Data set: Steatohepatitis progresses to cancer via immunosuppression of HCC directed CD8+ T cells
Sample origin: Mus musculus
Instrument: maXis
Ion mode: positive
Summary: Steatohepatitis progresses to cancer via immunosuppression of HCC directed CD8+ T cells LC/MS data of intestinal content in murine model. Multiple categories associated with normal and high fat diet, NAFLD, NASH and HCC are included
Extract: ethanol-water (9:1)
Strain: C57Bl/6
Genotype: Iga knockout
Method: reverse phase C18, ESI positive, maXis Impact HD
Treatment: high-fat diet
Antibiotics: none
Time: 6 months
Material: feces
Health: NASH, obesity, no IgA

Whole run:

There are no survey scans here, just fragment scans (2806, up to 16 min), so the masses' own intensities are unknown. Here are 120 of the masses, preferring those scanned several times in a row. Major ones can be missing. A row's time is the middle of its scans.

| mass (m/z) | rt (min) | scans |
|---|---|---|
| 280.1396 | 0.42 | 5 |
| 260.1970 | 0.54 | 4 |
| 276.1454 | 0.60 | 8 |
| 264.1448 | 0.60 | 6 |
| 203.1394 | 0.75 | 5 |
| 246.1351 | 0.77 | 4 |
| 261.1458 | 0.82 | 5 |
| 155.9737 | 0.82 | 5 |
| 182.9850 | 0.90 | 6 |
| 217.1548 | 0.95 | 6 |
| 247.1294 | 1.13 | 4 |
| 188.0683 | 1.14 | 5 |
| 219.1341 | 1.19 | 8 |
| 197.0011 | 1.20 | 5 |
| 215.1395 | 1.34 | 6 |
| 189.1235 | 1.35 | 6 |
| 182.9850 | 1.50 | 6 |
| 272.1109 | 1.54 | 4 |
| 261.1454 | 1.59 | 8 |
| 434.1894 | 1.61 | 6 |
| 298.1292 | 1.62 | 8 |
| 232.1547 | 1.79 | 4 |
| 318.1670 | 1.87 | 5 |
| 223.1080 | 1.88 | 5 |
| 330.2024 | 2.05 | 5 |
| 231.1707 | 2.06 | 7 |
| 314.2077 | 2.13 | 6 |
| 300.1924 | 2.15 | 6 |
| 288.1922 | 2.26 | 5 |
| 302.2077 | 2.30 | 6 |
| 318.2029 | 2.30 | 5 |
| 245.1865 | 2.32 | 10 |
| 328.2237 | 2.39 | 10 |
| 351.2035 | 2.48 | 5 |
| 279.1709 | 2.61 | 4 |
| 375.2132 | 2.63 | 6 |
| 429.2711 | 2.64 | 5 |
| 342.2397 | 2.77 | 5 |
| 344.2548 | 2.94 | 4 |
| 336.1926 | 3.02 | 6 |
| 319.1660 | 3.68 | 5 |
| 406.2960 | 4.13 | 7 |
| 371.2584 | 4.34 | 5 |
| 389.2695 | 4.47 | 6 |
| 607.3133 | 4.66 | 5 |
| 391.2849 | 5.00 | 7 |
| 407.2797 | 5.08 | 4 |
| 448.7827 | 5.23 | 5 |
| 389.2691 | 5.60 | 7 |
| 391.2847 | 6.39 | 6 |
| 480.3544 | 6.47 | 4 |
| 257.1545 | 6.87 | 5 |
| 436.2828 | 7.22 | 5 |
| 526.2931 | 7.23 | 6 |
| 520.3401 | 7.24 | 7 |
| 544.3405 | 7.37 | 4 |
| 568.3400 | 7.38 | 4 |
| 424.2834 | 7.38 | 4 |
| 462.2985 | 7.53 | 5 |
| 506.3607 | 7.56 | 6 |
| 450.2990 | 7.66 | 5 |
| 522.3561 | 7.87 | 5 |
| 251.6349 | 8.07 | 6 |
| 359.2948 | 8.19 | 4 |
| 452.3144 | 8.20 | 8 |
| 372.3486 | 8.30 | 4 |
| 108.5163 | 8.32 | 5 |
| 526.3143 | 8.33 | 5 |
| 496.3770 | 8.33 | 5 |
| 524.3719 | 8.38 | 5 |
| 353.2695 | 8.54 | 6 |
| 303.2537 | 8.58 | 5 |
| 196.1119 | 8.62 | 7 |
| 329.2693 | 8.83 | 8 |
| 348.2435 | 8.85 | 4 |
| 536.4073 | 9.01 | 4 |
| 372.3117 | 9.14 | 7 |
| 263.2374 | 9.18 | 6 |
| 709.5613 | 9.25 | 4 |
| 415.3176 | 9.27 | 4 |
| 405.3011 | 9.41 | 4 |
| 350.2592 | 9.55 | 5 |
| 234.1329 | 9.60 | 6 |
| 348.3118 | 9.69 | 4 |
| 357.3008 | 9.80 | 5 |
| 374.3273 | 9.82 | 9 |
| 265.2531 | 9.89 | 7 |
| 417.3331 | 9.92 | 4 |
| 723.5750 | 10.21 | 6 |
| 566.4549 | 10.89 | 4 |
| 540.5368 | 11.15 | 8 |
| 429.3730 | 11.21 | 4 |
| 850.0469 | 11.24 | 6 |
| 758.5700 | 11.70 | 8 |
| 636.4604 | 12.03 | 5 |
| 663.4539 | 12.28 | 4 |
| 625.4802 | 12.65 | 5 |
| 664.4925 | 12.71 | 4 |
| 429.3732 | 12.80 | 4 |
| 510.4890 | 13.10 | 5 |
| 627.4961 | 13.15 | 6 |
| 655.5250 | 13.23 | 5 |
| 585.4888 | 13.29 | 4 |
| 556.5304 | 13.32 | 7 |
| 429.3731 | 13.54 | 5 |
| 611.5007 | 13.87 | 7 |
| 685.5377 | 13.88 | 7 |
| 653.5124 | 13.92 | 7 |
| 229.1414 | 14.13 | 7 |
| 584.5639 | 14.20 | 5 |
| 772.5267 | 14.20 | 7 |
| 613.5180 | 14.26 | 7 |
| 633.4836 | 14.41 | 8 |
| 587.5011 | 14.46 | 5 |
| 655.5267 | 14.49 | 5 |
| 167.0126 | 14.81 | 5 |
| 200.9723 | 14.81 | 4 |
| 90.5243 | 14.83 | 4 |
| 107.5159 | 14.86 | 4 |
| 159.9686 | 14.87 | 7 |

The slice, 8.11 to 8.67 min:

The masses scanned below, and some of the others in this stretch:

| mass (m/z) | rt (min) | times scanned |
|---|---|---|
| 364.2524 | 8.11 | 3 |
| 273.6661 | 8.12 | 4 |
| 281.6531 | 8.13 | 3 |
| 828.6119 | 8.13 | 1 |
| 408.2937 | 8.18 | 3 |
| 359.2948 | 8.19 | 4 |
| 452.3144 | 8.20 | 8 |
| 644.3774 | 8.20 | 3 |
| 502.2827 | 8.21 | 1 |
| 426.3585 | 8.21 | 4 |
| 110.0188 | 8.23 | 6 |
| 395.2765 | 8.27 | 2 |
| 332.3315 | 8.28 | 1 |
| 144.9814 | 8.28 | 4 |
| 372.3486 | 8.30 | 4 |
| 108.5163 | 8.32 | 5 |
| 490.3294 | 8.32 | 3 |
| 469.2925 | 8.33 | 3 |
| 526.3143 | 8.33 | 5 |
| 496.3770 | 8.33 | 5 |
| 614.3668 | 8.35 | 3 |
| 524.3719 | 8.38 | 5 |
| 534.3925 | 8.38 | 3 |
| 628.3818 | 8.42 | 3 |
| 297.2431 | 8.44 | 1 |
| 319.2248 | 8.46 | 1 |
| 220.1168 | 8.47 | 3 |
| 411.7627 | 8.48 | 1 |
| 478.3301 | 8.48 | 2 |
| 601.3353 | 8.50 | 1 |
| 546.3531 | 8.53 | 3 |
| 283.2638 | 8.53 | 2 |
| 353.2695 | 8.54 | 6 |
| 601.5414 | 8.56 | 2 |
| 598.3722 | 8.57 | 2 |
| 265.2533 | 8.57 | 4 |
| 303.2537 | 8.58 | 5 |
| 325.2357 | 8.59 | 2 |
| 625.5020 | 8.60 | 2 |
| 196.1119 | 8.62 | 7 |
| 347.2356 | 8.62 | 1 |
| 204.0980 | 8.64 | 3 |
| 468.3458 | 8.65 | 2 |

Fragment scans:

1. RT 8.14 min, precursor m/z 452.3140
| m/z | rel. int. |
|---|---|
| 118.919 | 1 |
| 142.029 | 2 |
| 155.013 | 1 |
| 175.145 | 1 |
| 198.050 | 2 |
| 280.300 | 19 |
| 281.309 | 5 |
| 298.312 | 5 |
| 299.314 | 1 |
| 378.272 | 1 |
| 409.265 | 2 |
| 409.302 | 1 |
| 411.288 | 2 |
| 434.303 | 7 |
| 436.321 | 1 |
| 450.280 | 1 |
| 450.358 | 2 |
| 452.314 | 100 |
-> Precursor loses H2O to 434.303. Likely the lipid LPE O-17:1 (C22H46NO6P, [M+H]+). (p = 0.74)

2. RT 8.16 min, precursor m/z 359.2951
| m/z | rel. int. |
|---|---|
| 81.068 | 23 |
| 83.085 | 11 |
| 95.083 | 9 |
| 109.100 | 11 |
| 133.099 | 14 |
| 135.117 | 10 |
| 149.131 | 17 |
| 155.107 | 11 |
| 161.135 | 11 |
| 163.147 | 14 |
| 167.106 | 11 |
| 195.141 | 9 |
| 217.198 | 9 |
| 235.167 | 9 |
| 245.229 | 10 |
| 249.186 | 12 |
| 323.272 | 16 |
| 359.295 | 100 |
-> Precursor loses 2 H2O to 323.272. Composition C24H39O2+; not identified further.

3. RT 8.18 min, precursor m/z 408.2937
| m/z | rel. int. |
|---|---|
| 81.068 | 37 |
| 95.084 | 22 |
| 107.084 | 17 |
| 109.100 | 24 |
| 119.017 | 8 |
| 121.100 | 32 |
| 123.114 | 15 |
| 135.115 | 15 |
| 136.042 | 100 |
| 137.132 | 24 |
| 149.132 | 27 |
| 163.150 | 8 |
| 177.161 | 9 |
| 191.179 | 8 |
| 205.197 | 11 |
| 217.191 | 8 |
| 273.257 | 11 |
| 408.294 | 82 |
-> Tentative composition C24H42NO2S+. A better scan would help confirm this. (p = 0.72).
Possible structures for C24H41NO2S [M+H]+ (probability): COC(=O)C(CS)NCC=C(C)CCC=C(C)CCC=C(C)CCC=C(C)C, p=0.30 | COC(=O)C(N)CSCC=C(C)CCC=C(C)CCC=C(C)CCC=C(C)C, p=0.03 | other, p=0.67

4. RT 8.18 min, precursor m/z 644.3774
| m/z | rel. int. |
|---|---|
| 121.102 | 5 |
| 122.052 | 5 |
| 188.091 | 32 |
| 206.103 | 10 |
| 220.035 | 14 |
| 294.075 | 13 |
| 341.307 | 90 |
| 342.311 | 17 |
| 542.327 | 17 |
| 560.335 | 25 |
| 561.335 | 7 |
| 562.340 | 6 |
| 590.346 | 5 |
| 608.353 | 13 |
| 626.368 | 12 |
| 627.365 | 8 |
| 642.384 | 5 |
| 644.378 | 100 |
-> Ion C29H59NO12P+, likely [M+H]+ of C29H58NO12P; structure open. (p = 0.91).
Possible structures for C29H58NO12P [M+H]+ (probability): CCCCCCCCCCCCCCCCCC(=O)OCC(O)COP(=O)(O)OCCNCC1(O)OCC(O)C(O)C1O, p=0.32 | CCCCCCCCCCCCCCCCCC(=O)OC(CO)COP(=O)(O)OCCNCC1(O)OCC(O)C(O)C1O, p=0.17 | other, p=0.51

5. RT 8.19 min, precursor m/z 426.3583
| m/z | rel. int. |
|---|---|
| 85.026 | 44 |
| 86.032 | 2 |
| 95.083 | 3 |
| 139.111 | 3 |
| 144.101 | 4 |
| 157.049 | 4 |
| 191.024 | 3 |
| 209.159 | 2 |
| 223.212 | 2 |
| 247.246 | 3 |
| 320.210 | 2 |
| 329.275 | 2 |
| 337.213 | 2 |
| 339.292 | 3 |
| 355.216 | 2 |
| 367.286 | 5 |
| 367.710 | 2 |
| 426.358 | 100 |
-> Composition C25H48NO4+; not identified further.

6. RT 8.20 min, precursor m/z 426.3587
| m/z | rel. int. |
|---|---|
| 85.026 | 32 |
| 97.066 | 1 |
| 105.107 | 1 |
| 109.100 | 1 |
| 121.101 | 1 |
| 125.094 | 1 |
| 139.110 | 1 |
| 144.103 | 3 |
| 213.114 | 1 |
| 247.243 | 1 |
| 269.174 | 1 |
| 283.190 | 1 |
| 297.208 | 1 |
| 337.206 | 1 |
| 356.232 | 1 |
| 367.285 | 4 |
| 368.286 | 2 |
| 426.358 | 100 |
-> Precursor loses C3H9N to 367.285. Composition C25H48NO4+; not identified further. A better scan would help confirm this.

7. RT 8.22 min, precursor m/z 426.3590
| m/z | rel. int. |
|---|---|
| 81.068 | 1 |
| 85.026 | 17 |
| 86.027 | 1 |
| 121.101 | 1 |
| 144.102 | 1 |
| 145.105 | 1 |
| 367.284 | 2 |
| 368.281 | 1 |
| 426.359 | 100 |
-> Composition C25H48NO4+; not identified further. A better scan would help confirm this.

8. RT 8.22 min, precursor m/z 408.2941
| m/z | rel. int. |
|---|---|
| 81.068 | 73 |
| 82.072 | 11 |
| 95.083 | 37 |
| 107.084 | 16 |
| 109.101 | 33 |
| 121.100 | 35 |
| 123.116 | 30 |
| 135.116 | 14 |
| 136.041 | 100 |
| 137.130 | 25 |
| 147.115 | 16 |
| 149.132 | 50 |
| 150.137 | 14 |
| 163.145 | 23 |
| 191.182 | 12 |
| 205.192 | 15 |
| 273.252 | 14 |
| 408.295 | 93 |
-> Low-mass fragments fit 149.132 C11H17+, 135.116 C10H15+, 123.116 C9H15+, 121.100 C9H13+, 109.101 C8H13+. No formula scored well. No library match.

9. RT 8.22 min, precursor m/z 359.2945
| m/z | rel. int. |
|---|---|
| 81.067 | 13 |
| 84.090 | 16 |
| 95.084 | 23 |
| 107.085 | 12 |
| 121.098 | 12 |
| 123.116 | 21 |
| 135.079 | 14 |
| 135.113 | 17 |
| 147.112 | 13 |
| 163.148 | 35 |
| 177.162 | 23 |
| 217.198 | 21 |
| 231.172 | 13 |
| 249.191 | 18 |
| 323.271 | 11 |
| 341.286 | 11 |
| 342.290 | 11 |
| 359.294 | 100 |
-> Precursor loses 2 H2O to 323.271. Composition C24H39O2+; not identified further.

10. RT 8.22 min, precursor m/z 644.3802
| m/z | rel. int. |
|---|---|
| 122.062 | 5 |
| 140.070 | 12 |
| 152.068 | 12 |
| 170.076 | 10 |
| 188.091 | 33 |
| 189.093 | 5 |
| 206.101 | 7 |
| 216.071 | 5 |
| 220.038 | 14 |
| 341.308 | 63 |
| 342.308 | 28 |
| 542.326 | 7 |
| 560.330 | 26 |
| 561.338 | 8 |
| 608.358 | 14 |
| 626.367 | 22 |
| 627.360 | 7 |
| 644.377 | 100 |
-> Ion C29H59NO12P+, likely [M+H]+ of C29H58NO12P; structure open. (p = 0.90).
Possible structures for C29H58NO12P [M+H]+ (probability): CCCCCCCCCCCCCCCCCC(=O)OCC(O)COP(=O)(O)OCCNCC1(O)OCC(O)C(O)C1O, p=0.32 | CCCCCCCCCCCCCCCCCC(=O)OC(CO)COP(=O)(O)OCCNCC1(O)OCC(O)C(O)C1O, p=0.17 | other, p=0.51

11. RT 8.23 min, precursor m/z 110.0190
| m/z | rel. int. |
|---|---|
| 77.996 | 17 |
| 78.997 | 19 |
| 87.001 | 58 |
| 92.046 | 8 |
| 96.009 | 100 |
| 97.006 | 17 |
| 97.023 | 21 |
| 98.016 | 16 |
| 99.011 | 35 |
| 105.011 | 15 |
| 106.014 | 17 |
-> Reads as inorganic or metal-containing ion. (p = 0.81)

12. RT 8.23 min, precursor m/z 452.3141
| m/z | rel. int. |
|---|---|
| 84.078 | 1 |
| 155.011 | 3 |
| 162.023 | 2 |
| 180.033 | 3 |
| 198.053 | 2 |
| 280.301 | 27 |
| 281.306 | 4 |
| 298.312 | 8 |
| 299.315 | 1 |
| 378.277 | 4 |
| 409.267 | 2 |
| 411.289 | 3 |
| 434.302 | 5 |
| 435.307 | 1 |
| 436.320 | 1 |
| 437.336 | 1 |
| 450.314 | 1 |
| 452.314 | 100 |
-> Precursor loses H2O to 434.302. Tentative composition C22H47NO6P+. A better scan would help confirm this.

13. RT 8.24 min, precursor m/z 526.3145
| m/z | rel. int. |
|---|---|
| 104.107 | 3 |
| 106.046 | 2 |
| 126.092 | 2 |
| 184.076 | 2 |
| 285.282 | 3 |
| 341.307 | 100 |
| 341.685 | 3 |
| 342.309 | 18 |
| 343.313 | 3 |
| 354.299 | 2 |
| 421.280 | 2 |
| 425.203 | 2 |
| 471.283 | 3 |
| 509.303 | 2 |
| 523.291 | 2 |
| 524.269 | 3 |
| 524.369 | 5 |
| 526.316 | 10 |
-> Composition C24H49NO9P+; not identified further. A better scan would help confirm this.

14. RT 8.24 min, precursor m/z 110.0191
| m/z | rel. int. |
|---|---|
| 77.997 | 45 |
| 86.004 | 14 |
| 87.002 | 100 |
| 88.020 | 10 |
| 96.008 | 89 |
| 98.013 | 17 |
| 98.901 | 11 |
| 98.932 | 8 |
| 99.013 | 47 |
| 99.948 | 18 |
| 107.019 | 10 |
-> Reads as inorganic or metal-containing ion. (p = 0.81)

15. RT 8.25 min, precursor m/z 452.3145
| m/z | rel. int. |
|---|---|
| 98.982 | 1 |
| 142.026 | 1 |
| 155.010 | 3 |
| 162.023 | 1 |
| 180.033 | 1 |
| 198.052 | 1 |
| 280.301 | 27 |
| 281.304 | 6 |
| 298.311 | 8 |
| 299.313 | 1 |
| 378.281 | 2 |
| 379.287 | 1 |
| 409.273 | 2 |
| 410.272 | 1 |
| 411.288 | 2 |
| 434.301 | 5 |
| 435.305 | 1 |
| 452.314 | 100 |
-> Precursor loses H2O to 434.301. Tentative composition C22H47NO6P+. A better scan would help confirm this.

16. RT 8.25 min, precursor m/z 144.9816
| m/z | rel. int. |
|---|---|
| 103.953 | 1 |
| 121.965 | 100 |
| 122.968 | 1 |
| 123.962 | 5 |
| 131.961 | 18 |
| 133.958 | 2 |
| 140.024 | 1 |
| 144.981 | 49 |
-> Reads as inorganic or metal-containing ion. (p = 0.80)

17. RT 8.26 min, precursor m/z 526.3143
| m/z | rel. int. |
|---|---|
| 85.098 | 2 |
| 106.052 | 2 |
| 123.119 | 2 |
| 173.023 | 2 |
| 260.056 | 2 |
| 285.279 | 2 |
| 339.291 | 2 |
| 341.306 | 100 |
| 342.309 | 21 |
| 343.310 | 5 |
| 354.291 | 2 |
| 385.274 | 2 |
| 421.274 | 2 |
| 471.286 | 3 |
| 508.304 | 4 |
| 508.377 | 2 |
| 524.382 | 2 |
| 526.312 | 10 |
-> Composition C24H49NO9P+; not identified further. A better scan would help confirm this.

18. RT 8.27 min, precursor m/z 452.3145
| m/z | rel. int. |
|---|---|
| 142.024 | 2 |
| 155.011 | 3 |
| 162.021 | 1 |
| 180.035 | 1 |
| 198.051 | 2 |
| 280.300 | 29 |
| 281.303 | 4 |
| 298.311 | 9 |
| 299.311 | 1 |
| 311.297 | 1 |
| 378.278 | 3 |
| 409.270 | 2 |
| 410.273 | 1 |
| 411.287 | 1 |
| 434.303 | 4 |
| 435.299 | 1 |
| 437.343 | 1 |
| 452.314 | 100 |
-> Precursor loses H2O to 434.303. Tentative composition C22H47NO6P+. A better scan would help confirm this.

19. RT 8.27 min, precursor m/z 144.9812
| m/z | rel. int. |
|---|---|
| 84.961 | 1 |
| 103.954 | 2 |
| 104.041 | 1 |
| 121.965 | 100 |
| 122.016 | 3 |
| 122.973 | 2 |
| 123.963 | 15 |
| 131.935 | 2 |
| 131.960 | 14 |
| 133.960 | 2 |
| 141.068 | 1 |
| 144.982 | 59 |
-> Reads as inorganic or metal-containing ion. (p = 0.80)

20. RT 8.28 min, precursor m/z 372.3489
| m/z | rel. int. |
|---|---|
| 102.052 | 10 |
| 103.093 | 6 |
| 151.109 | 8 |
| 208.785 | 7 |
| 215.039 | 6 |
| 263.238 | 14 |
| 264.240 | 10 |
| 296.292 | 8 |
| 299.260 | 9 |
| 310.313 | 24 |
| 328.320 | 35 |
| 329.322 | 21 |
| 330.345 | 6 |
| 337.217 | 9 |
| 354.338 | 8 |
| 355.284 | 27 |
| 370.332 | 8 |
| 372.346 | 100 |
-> Precursor loses H2O to 354.338. Composition C22H46NO3+; not identified further. A better scan would help confirm this.

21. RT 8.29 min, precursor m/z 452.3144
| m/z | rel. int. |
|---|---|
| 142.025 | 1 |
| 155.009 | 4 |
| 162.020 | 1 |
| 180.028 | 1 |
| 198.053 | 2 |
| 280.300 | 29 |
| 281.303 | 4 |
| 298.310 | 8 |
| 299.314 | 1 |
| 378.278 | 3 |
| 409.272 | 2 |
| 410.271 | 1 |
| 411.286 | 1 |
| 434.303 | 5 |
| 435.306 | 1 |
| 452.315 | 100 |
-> Precursor loses H2O to 434.303. A weak lead: LPE O-17:1, C22H46NO6P, [M+H]+. (p = 0.63)

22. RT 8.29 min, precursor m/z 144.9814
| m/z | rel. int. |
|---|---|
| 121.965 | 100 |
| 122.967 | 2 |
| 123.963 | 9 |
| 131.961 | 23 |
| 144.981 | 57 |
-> Reads as inorganic or metal-containing ion. (p = 0.80)

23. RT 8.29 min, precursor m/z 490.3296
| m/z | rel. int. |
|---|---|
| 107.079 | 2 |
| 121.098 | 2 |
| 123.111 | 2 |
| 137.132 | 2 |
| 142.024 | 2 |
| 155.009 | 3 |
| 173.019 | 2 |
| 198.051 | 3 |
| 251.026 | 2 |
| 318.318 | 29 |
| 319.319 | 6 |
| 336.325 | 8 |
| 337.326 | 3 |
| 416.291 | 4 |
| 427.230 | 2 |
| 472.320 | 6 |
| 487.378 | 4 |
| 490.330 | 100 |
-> Tentative composition C25H49NO6P+.

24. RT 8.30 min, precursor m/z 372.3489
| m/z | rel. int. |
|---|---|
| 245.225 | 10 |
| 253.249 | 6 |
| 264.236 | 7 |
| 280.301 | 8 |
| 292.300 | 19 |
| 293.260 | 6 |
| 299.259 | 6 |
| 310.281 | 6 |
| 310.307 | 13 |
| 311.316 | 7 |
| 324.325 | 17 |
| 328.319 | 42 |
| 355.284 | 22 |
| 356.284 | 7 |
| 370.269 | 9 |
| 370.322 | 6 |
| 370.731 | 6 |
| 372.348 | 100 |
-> Tentative composition C22H46NO3+. A better scan would help confirm this.

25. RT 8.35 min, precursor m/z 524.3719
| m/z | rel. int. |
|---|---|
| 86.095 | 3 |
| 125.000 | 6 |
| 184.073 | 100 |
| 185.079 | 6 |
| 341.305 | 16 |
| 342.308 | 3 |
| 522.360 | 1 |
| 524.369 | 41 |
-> Composition C26H55NO7P+; not identified further. (p = 1.00) Class: Glycerophospholipids.

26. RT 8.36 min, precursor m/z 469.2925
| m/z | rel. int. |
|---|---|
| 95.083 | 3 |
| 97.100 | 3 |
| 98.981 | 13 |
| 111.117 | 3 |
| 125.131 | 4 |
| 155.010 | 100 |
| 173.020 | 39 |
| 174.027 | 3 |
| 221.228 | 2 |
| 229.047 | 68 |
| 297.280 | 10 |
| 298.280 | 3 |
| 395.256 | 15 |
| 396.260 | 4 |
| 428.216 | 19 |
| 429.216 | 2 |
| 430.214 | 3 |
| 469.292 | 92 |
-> Lipid LPG O-16:1 (C22H45O8P, [M+H]+); chains and positions are not fixed. (p = 0.92)

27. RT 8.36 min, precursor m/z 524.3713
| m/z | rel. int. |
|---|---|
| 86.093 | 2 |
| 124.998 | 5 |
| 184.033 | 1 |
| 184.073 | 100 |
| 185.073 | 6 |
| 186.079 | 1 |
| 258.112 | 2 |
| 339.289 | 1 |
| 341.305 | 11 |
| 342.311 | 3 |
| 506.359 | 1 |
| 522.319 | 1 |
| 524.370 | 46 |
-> Composition C26H55NO7P+; not identified further. (p = 1.00)

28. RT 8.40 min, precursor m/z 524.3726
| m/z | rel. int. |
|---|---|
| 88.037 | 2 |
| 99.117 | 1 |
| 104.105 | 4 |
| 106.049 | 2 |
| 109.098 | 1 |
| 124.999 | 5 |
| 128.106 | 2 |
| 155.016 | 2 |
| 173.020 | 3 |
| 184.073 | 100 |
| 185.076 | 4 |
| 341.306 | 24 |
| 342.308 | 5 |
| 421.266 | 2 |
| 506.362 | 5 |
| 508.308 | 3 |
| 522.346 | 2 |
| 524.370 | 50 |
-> LPC 18:0, C26H54NO7P, [M+H]+; lysophosphatidylcholine by its class-specific fragments. The spectrum gives chain length, not branching or attachment site.

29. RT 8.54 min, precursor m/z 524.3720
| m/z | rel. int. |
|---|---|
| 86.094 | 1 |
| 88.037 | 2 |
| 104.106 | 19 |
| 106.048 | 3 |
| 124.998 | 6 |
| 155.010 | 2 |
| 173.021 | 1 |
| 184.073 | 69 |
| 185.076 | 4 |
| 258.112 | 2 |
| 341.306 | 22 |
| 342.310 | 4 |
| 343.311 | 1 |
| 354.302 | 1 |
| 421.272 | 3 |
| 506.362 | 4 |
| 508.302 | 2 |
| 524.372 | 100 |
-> Fragments are those of a lysophosphatidylcholine. Mass fits LPC 18:0, C26H54NO7P, as [M+H]+.

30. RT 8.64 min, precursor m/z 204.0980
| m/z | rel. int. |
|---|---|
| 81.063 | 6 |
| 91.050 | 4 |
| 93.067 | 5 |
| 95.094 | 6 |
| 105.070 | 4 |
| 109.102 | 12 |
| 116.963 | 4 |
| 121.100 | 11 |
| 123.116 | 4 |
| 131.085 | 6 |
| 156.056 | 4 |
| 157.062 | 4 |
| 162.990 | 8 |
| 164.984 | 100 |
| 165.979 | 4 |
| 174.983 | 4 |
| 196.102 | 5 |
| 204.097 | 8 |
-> Low-mass fragments fit 131.085 C10H11+, 121.100 C9H13+. No formula scored well. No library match.

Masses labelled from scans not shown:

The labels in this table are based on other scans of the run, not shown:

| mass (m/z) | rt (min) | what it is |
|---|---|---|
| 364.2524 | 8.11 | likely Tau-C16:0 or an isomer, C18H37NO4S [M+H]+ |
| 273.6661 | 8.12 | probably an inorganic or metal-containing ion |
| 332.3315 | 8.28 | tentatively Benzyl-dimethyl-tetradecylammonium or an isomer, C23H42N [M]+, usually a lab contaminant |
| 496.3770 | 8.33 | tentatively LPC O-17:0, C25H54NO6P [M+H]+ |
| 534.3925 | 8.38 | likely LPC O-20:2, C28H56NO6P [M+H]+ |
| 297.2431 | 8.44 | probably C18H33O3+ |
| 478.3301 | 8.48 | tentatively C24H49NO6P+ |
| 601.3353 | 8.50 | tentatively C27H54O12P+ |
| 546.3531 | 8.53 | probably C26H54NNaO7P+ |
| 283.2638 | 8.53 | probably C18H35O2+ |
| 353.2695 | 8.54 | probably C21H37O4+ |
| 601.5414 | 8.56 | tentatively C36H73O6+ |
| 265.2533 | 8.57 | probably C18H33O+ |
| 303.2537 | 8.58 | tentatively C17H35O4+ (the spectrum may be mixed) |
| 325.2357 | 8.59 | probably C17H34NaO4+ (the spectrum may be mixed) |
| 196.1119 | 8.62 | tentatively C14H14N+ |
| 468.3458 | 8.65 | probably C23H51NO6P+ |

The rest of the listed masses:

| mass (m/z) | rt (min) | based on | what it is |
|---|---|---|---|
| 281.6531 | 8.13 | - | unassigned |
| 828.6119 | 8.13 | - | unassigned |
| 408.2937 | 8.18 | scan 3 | tentatively C24H42NO2S+ |
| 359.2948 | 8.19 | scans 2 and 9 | probably C24H39O2+ |
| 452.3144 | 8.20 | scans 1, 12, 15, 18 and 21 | likely LPE O-17:1, C22H46NO6P [M+H]+ |
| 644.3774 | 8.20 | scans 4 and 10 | probably C29H58NO12P [M+H]+ |
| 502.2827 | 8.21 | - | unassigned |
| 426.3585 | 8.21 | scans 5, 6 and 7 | probably C25H48NO4+ |
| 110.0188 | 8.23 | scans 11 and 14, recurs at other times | probably an inorganic or metal-containing ion (perhaps background, or a peak's tail) |
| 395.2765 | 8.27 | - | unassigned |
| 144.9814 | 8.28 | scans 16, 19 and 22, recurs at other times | probably an inorganic or metal-containing ion (perhaps background, or a peak's tail) |
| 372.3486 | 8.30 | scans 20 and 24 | probably C22H46NO3+ |
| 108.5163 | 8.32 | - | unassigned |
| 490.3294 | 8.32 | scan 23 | tentatively C25H49NO6P+ |
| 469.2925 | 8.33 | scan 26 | LPG O-16:1, C22H45O8P [M+H]+ |
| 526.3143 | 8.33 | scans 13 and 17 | probably C24H49NO9P+ |
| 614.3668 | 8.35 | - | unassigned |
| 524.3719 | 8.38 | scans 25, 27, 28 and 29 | LPC 18:0, C26H54NO7P [M+H]+ |
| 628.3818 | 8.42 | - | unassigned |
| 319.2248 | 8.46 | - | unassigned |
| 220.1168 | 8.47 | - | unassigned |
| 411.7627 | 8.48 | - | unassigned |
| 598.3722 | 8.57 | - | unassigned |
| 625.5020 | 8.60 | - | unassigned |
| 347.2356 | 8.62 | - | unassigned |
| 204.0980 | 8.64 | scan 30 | unassigned |